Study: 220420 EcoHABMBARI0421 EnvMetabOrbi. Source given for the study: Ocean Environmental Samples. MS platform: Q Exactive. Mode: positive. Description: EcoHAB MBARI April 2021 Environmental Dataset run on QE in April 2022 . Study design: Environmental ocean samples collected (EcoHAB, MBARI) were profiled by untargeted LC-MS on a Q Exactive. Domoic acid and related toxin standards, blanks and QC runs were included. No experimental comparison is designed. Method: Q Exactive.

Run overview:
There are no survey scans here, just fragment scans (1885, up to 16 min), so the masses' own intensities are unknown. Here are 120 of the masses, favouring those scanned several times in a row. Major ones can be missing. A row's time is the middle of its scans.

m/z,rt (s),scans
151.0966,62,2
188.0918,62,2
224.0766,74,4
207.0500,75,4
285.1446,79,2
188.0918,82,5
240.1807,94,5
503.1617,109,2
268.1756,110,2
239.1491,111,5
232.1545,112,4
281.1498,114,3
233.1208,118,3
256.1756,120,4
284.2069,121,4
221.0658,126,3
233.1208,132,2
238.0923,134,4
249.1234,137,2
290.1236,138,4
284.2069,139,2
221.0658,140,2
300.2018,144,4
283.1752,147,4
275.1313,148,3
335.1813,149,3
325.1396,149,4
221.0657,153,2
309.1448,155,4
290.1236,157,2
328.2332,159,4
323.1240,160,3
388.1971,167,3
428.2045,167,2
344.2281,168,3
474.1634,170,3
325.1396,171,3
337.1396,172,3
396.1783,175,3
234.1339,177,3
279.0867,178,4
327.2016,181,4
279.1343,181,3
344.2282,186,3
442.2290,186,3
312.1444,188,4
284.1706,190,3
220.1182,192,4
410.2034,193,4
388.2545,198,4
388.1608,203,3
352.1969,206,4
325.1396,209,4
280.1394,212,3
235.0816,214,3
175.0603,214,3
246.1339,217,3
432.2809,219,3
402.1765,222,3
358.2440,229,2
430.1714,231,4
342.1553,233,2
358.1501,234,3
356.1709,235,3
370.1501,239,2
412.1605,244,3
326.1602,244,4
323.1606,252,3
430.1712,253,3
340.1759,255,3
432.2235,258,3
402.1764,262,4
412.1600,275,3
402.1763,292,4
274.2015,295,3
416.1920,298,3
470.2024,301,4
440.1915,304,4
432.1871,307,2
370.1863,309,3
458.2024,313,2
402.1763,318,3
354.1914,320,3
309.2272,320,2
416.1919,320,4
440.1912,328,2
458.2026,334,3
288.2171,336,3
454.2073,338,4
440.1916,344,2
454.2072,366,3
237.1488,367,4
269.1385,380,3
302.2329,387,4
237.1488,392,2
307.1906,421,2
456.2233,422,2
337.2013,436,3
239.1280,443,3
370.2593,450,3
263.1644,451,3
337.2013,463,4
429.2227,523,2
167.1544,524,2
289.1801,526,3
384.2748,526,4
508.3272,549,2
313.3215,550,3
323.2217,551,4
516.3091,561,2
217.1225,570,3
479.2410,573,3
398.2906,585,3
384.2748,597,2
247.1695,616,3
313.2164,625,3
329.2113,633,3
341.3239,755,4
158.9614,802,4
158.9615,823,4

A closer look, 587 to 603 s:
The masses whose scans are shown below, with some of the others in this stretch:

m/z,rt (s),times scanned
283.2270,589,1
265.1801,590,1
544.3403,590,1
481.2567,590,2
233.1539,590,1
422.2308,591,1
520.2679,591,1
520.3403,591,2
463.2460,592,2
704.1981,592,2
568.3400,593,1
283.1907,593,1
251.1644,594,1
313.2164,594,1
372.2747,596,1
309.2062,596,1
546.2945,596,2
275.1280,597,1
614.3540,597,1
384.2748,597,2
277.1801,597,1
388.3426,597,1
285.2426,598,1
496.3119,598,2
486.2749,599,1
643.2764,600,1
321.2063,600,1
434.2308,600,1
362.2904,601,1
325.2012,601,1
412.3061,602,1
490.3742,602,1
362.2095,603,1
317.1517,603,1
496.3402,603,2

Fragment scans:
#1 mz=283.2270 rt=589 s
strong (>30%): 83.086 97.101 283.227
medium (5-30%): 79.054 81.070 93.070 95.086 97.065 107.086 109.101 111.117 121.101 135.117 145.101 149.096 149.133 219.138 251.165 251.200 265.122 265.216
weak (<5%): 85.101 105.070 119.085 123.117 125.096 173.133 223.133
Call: The ion is C17H31O3+.
Assigned peaks:
  79.054 = C6H7+
  81.070 = C6H9+
  83.086 = C6H11+
  85.101 = C6H13+
  93.070 = C7H9+
  95.086 = C7H11+
  97.065 = C6H9O+
  97.101 = C7H13+
  105.070 = C8H9+
  107.086 = C8H11+
  109.101 = C8H13+
  111.117 = C8H15+
  119.085 = C9H11+
  121.101 = C9H13+
  123.117 = C9H15+
  125.096 = C8H13O+
  135.117 = C10H15+
  145.101 = C11H13+
  149.096 = C10H13O+
  149.133 = C11H17+
  251.200 = C16H27O2+ (CH4O lost)
  265.216 = C17H29O2+ (H2O lost)
  283.227 = C17H31O3+ (precursor)

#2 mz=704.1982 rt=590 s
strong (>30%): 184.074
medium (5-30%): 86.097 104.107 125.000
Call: Small ions: 104.107 C5H14NO+, 86.097 C5H12N+. Possible markers: 104.107 (choline). No formula scored well. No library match.

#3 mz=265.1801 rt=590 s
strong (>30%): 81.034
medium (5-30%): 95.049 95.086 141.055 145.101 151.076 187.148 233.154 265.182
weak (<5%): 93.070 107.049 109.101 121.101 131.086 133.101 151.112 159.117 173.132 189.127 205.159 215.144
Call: The ion is C16H25O3+.
Assigned peaks:
  81.034 = C5H5O+
  93.070 = C7H9+
  95.049 = C6H7O+
  95.086 = C7H11+
  107.049 = C7H7O+
  109.101 = C8H13+
  131.086 = C10H11+
  141.055 = C7H9O3+
  145.101 = C11H13+
  151.076 = C9H11O2+
  151.112 = C10H15O+
  187.148 = C14H19+ (C2H6O3 lost)
  215.144 = C15H19O+
  233.154 = C15H21O2+ (CH4O lost)
  265.182 = C16H25O3+ (precursor)

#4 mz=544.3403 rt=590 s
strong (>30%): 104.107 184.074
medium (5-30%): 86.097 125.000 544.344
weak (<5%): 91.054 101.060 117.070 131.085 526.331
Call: LPC 20:4, C28H50NO7P, [M+H]+; lysophosphatidylcholine by its class-specific fragments.
Assigned peaks:
  86.097 = C5H12N+
  104.107 = C5H14NO+
  125.000 = C2H6O4P+
  184.074 = C5H15NO4P+
  544.344 = C28H51NO7P+ (precursor)

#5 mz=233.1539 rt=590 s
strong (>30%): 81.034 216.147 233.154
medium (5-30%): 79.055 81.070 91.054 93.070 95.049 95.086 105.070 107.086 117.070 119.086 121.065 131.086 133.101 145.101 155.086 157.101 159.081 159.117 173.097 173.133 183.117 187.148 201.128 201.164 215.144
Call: The ion is C15H21O2+.
Assigned peaks:
  79.055 = C6H7+
  81.034 = C5H5O+
  81.070 = C6H9+
  91.054 = C7H7+
  93.070 = C7H9+
  95.049 = C6H7O+
  95.086 = C7H11+
  105.070 = C8H9+
  107.086 = C8H11+
  117.070 = C9H9+
  119.086 = C9H11+
  121.065 = C8H9O+
  131.086 = C10H11+
  133.101 = C10H13+
  145.101 = C11H13+ (C4H8O2 lost)
  155.086 = C12H11+
  157.101 = C12H13+ (C3H8O2 lost)
  159.081 = C11H11O+ (C4H10O lost)
  159.117 = C12H15+ (C3H6O2 lost)
  173.097 = C12H13O+ (C3H8O lost)
  173.133 = C13H17+ (C2H4O2 lost)
  183.117 = C14H15+
  187.148 = C14H19+ (CH2O2 lost)
  201.128 = C14H17O+ (CH4O lost)
  215.144 = C15H19O+ (H2O lost)
  233.154 = C15H21O2+ (precursor)

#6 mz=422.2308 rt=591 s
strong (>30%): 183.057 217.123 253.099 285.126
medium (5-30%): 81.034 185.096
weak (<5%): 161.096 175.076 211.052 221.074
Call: Best ion formula, uncertain: C21H37KNO5+. Another ion of the same compound would help confirm this. Some main peaks are unassigned, so the spectrum may be mixed.

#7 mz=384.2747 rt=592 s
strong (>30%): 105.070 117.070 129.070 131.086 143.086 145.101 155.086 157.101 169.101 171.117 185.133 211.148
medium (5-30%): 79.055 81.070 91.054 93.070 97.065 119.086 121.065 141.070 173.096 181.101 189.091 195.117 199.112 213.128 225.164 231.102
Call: Ion C21H38NO5+, likely [M+NH4]+ of C21H34O5; structure open.
Assigned peaks:
  79.055 = C6H7+
  81.070 = C6H9+
  91.054 = C7H7+
  93.070 = C7H9+
  97.065 = C6H9O+
  105.070 = C8H9+
  117.070 = C9H9+
  119.086 = C9H11+
  121.065 = C8H9O+
  129.070 = C10H9+
  131.086 = C10H11+
  141.070 = C11H9+
  143.086 = C11H11+
  145.101 = C11H13+
  155.086 = C12H11+
  157.101 = C12H13+
  169.101 = C13H13+
  171.117 = C13H15+
  173.096 = C12H13O+
  181.101 = C14H13+
  185.133 = C14H17+
  189.091 = C12H13O2+
  195.117 = C15H15+
  199.112 = C14H15O+
  211.148 = C16H19+

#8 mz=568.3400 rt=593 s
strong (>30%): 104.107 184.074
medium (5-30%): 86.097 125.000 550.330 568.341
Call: [M+H]+ of LPC 22:6, C30H50NO7P (rule-based lipid annotation).
Assigned peaks:
  86.097 = C5H12N+
  104.107 = C5H14NO+
  125.000 = C2H6O4P+
  184.074 = C5H15NO4P+
  550.330 = C30H49NO6P+ (H2O lost)
  568.341 = C30H51NO7P+ (precursor)

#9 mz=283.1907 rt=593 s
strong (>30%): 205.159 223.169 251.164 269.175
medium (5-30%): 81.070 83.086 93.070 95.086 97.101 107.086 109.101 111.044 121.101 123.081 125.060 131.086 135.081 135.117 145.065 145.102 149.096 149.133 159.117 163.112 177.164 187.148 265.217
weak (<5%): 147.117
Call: Ion C16H27O4+, likely [M+H]+ of C16H26O4; structure open.
Assigned peaks:
  81.070 = C6H9+
  83.086 = C6H11+
  93.070 = C7H9+
  95.086 = C7H11+
  97.101 = C7H13+
  107.086 = C8H11+
  109.101 = C8H13+
  111.044 = C6H7O2+
  121.101 = C9H13+
  123.081 = C8H11O+
  125.060 = C7H9O2+
  131.086 = C10H11+
  135.081 = C9H11O+
  135.117 = C10H15+
  145.065 = C10H9O+
  145.102 = C11H13+
  147.117 = C11H15+
  149.096 = C10H13O+
  149.133 = C11H17+
  163.112 = C11H15O+
  177.164 = C13H21+
  187.148 = C14H19+
  205.159 = C14H21O+ (C2H6O3 lost)
  223.169 = C14H23O2+ (C2H4O2 lost)
  251.164 = C15H23O3+ (CH4O lost)
  269.175 = C15H25O4+ (CH2 lost)

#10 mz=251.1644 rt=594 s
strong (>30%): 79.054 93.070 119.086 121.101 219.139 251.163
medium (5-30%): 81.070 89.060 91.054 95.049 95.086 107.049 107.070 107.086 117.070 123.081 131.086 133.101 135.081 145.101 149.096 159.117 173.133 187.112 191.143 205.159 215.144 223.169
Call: The ion is C15H23O3+.
Assigned peaks:
  79.054 = C6H7+
  81.070 = C6H9+
  91.054 = C7H7+
  93.070 = C7H9+
  95.049 = C6H7O+
  95.086 = C7H11+
  107.049 = C7H7O+
  107.070 = C4H11O3+
  107.086 = C8H11+
  117.070 = C9H9+
  119.086 = C9H11+
  121.101 = C9H13+
  123.081 = C8H11O+
  131.086 = C10H11+
  133.101 = C10H13+
  135.081 = C9H11O+
  145.101 = C11H13+
  149.096 = C10H13O+
  159.117 = C12H15+ (C3H8O3 lost)
  173.133 = C13H17+ (C2H6O3 lost)
  187.112 = C13H15O+
  191.143 = C13H19O+ (C2H4O2 lost)
  205.159 = C14H21O+ (CH2O2 lost)
  215.144 = C15H19O+ (2 H2O lost)
  219.139 = C14H19O2+ (CH4O lost)
  223.169 = C14H23O2+ (CO lost)
  251.163 = C15H23O3+ (precursor)

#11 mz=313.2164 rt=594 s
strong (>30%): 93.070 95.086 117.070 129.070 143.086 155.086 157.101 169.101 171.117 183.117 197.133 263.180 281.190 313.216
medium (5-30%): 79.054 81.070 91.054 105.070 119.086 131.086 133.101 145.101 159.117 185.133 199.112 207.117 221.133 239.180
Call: The ion is C21H29O2+.
Assigned peaks:
  79.054 = C6H7+
  81.070 = C6H9+
  91.054 = C7H7+
  93.070 = C7H9+
  95.086 = C7H11+
  105.070 = C8H9+
  117.070 = C9H9+
  119.086 = C9H11+
  129.070 = C10H9+
  131.086 = C10H11+
  133.101 = C10H13+
  143.086 = C11H11+
  145.101 = C11H13+
  155.086 = C12H11+
  157.101 = C12H13+
  159.117 = C12H15+
  169.101 = C13H13+
  171.117 = C13H15+
  183.117 = C14H15+
  185.133 = C14H17+
  197.133 = C15H17+
  199.112 = C14H15O+
  239.180 = C18H23+ (C3H6O2 lost)
  263.180 = C20H23+
  281.190 = C20H25O+ (CH4O lost)
  313.216 = C21H29O2+ (precursor)

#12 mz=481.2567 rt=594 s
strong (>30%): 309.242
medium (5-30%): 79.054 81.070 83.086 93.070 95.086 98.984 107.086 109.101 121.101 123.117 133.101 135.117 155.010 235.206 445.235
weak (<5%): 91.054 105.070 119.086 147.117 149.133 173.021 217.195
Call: Lipid LPG 16:2 (C22H41O9P, [M+H]+); chains and positions are not fixed.
Assigned peaks:
  79.054 = C6H7+
  81.070 = C6H9+
  83.086 = C6H11+
  93.070 = C7H9+
  95.086 = C7H11+
  98.984 = H4O4P+
  107.086 = C8H11+
  109.101 = C8H13+
  119.086 = C9H11+
  121.101 = C9H13+
  123.117 = C9H15+
  133.101 = C10H13+
  135.117 = C10H15+
  147.117 = C11H15+
  155.010 = C3H8O5P+
  217.195 = C16H25+
  235.206 = C16H27O+
  309.242 = C19H33O3+
  445.235 = C22H38O7P+ (2 H2O lost)

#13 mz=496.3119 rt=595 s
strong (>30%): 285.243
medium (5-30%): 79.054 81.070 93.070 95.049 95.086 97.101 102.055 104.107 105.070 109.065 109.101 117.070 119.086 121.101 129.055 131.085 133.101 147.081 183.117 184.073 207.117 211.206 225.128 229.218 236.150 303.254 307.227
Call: The ion is C23H46NO10+.
Assigned peaks:
  79.054 = C6H7+
  81.070 = C6H9+
  93.070 = C7H9+
  95.049 = C6H7O+
  95.086 = C7H11+
  97.101 = C7H13+
  105.070 = C8H9+
  109.065 = C7H9O+
  109.101 = C8H13+
  117.070 = C9H9+
  119.086 = C9H11+
  121.101 = C9H13+
  129.055 = C6H9O3+
  131.085 = C10H11+
  133.101 = C10H13+
  147.081 = C10H11O+
  183.117 = C14H15+
  207.117 = C16H15+
  211.206 = C14H27O+
  225.128 = C16H17O+
  236.150 = C10H22NO5+
  285.243 = C17H33O3+
  303.254 = C17H35O4+

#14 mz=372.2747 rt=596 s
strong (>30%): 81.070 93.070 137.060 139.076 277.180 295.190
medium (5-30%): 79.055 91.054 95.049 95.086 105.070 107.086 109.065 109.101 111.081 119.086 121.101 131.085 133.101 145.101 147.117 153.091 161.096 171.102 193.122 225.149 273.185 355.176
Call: Ion C20H38NO5+, likely [M+NH4]+ of C20H34O5; structure open.
Assigned peaks:
  79.055 = C6H7+
  81.070 = C6H9+
  91.054 = C7H7+
  93.070 = C7H9+
  95.049 = C6H7O+
  95.086 = C7H11+
  105.070 = C8H9+
  107.086 = C8H11+
  109.065 = C7H9O+
  109.101 = C8H13+
  111.081 = C7H11O+
  119.086 = C9H11+
  121.101 = C9H13+
  131.085 = C10H11+
  133.101 = C10H13+
  137.060 = C8H9O2+
  139.076 = C8H11O2+
  145.101 = C11H13+
  147.117 = C11H15+
  153.091 = C9H13O2+
  161.096 = C11H13O+
  171.102 = C9H15O3+
  193.122 = C12H17O2+
  225.149 = C13H21O3+
  273.185 = C18H25O2+
  277.180 = C17H25O3+
  295.190 = C17H27O4+

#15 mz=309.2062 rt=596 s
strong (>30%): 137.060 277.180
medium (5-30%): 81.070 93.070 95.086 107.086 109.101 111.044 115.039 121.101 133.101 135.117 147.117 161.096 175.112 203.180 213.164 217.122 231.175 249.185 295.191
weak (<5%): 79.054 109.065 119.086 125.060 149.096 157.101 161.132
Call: Ion C18H29O4+, likely [M+H]+ of C18H28O4; structure open.
Assigned peaks:
  79.054 = C6H7+
  81.070 = C6H9+
  93.070 = C7H9+
  95.086 = C7H11+
  107.086 = C8H11+
  109.065 = C7H9O+
  109.101 = C8H13+
  111.044 = C6H7O2+
  115.039 = C5H7O3+
  119.086 = C9H11+
  121.101 = C9H13+
  125.060 = C7H9O2+
  133.101 = C10H13+
  135.117 = C10H15+
  137.060 = C8H9O2+
  147.117 = C11H15+
  149.096 = C10H13O+
  157.101 = C12H13+
  161.096 = C11H13O+
  161.132 = C12H17+
  175.112 = C12H15O+
  203.180 = C15H23+
  213.164 = C16H21+
  231.175 = C16H23O+ (C2H6O3 lost)
  249.185 = C16H25O2+ (C2H4O2 lost)
  277.180 = C17H25O3+ (CH4O lost)
  295.191 = C17H27O4+ (CH2 lost)

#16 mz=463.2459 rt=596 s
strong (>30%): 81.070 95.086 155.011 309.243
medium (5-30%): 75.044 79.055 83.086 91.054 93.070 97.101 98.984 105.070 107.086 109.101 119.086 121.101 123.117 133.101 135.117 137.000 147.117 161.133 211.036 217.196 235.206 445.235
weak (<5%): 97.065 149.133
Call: Comes out with scan 12, and together they fit one molecule, C22H41O9P, as [M+H]+ there and [M+H-H2O]+ here. That would make the ion C22H40O8P+.
Assigned peaks:
  75.044 = C3H7O2+
  79.055 = C6H7+
  81.070 = C6H9+
  83.086 = C6H11+
  91.054 = C7H7+
  93.070 = C7H9+
  95.086 = C7H11+
  97.065 = C6H9O+
  97.101 = C7H13+
  98.984 = H4O4P+
  105.070 = C8H9+
  107.086 = C8H11+
  109.101 = C8H13+
  119.086 = C9H11+
  121.101 = C9H13+
  123.117 = C9H15+
  133.101 = C10H13+
  135.117 = C10H15+
  137.000 = C3H6O4P+
  147.117 = C11H15+
  149.133 = C11H17+
  155.011 = C3H8O5P+
  161.133 = C12H17+
  211.036 = C6H12O6P+
  217.196 = C16H25+
  235.206 = C16H27O+
  309.243 = C19H33O3+
  445.235 = C22H38O7P+ (H2O lost)

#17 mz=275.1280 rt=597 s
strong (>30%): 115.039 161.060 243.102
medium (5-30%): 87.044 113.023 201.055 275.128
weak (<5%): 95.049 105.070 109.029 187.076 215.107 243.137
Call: The ion is C16H19O4+.
Assigned peaks:
  87.044 = C4H7O2+
  113.023 = C5H5O3+
  115.039 = C5H7O3+
  161.060 = C10H9O2+
  201.055 = C12H9O3+ (C4H10O lost)
  243.102 = C15H15O3+ (CH4O lost)
  275.128 = C16H19O4+ (precursor)

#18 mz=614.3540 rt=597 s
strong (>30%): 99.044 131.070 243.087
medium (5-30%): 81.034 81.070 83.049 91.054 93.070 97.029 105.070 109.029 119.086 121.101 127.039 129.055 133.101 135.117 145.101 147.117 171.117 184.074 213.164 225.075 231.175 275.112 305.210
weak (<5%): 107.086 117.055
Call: Ion C31H52NO11+, likely [M+NH4]+ of C31H48O11; structure open.
Assigned peaks:
  81.034 = C5H5O+
  81.070 = C6H9+
  83.049 = C5H7O+
  91.054 = C7H7+
  93.070 = C7H9+
  97.029 = C5H5O2+
  99.044 = C5H7O2+
  105.070 = C8H9+
  107.086 = C8H11+
  109.029 = C6H5O2+
  117.055 = C5H9O3+
  119.086 = C9H11+
  121.101 = C9H13+
  127.039 = C6H7O3+
  129.055 = C6H9O3+
  131.070 = C6H11O3+
  133.101 = C10H13+
  135.117 = C10H15+
  145.101 = C11H13+
  147.117 = C11H15+
  171.117 = C13H15+
  213.164 = C16H21+
  225.075 = C11H13O5+
  231.175 = C16H23O+
  243.087 = C11H15O6+
  275.112 = C12H19O7+

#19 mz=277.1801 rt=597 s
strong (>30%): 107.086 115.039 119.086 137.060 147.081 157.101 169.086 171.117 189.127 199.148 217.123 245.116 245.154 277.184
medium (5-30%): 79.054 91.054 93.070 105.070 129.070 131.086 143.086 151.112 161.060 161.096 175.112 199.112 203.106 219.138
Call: Neutral losses: CH4O to 245.154. Small ions: 171.117 C13H15+, 169.086 C9H13O3+, 157.101 C12H13+, 151.112 C10H15O+, 143.086 C11H11+, 137.060 C8H9O2+, 131.086 C10H11+, 129.070 C10H9+, 119.086 C9H11+, 115.039 C5H7O3+, 107.086 C8H11+, 105.070 C8H9+, 93.070 C7H9+, 91.054 C7H7+, 79.054 C6H7+. Possible markers: 91.054 (benzyl or tropylium). No formula scored well. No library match.

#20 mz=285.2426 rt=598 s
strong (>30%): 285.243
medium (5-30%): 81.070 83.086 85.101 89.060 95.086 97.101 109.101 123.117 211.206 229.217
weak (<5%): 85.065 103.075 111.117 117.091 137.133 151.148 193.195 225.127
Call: The ion is C17H33O3+. May be an in-source fragment.
Assigned peaks:
  81.070 = C6H9+
  83.086 = C6H11+
  85.065 = C5H9O+
  85.101 = C6H13+
  95.086 = C7H11+
  97.101 = C7H13+
  103.075 = C5H11O2+
  109.101 = C8H13+
  111.117 = C8H15+
  117.091 = C6H13O2+
  123.117 = C9H15+
  137.133 = C10H17+
  211.206 = C14H27O+ (C3H6O2 lost)
  229.217 = C14H29O2+ (C3H4O lost)
  285.243 = C17H33O3+ (precursor)

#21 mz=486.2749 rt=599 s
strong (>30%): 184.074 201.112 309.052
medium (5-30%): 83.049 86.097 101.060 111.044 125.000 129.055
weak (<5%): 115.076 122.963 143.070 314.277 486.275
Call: Small ions: 129.055 C6H9O3+, 111.044 C6H7O2+, 101.060 C5H9O2+, 86.097 C5H12N+, 83.049 C5H7O+. No formula scored well. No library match.

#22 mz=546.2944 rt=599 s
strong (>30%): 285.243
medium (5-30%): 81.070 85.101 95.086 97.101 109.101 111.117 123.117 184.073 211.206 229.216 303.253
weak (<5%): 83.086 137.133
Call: Tentatively the lipid SQMG 14:0 (C23H44O11S, [M+NH4]+).
Assigned peaks:
  81.070 = C6H9+
  85.101 = C6H13+
  95.086 = C7H11+
  97.101 = C7H13+
  109.101 = C8H13+
  111.117 = C8H15+
  123.117 = C9H15+
  137.133 = C10H17+
  211.206 = C14H27O+
  229.216 = C14H29O2+
  285.243 = C17H33O3+
  303.253 = C17H35O4+

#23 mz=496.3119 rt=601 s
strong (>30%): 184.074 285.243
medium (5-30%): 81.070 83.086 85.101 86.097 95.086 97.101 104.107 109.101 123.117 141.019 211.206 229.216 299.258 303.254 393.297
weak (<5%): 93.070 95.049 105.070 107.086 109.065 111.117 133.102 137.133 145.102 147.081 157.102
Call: Small ions: 141.019 C6H5O4+, 123.117 C9H15+, 109.101 C8H13+, 104.107 C5H14NO+, 97.101 C7H13+, 95.086 C7H11+, 86.097 C5H12N+, 85.101 C6H13+, 83.086 C6H11+, 81.070 C6H9+. Possible markers: 104.107 (choline). No formula scored well. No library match.

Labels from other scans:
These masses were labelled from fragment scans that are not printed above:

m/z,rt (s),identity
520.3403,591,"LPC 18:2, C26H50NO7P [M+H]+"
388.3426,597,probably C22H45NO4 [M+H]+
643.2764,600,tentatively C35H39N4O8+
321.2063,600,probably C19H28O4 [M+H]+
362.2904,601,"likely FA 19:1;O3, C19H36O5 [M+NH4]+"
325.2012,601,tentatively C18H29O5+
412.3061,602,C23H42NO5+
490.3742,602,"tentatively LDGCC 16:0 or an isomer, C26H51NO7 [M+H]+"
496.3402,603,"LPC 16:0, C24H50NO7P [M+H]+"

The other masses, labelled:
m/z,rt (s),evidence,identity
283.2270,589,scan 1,C17H31O3+
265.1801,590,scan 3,C16H25O3+
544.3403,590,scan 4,"LPC 20:4, C28H50NO7P [M+H]+"
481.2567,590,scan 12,"LPG 16:2, C22H41O9P [M+H]+"
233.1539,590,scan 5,C15H21O2+
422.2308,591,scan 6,tentatively C21H37KNO5+ (the spectrum may be mixed)
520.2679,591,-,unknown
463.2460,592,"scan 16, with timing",probably [M+H-H2O]+ of the molecule that gives 481.2567 (LPG 16:2)
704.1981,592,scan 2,unknown
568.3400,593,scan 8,"LPC 22:6, C30H50NO7P [M+H]+"
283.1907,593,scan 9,probably C16H26O4 [M+H]+
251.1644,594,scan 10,C15H23O3+
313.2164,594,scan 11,C21H29O2+
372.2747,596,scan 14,probably C20H34O5 [M+NH4]+
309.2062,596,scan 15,probably C18H28O4 [M+H]+
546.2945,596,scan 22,"tentatively SQMG 14:0, C23H44O11S [M+NH4]+"
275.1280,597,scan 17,C16H19O4+
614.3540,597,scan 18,probably C31H48O11 [M+NH4]+
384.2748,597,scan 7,probably C21H34O5 [M+NH4]+
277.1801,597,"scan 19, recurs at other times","unknown (perhaps background, or a peak's tail)"
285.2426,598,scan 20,C17H33O3+
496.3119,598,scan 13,C23H46NO10+
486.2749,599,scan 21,unknown
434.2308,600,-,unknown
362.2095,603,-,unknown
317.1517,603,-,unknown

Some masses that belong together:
- At 590 s, 2 masses probably come from one molecule, LPG 16:2 (C22H41O9P): 481.2567 [M+H]+ and 463.2460 [M+H-H2O]+.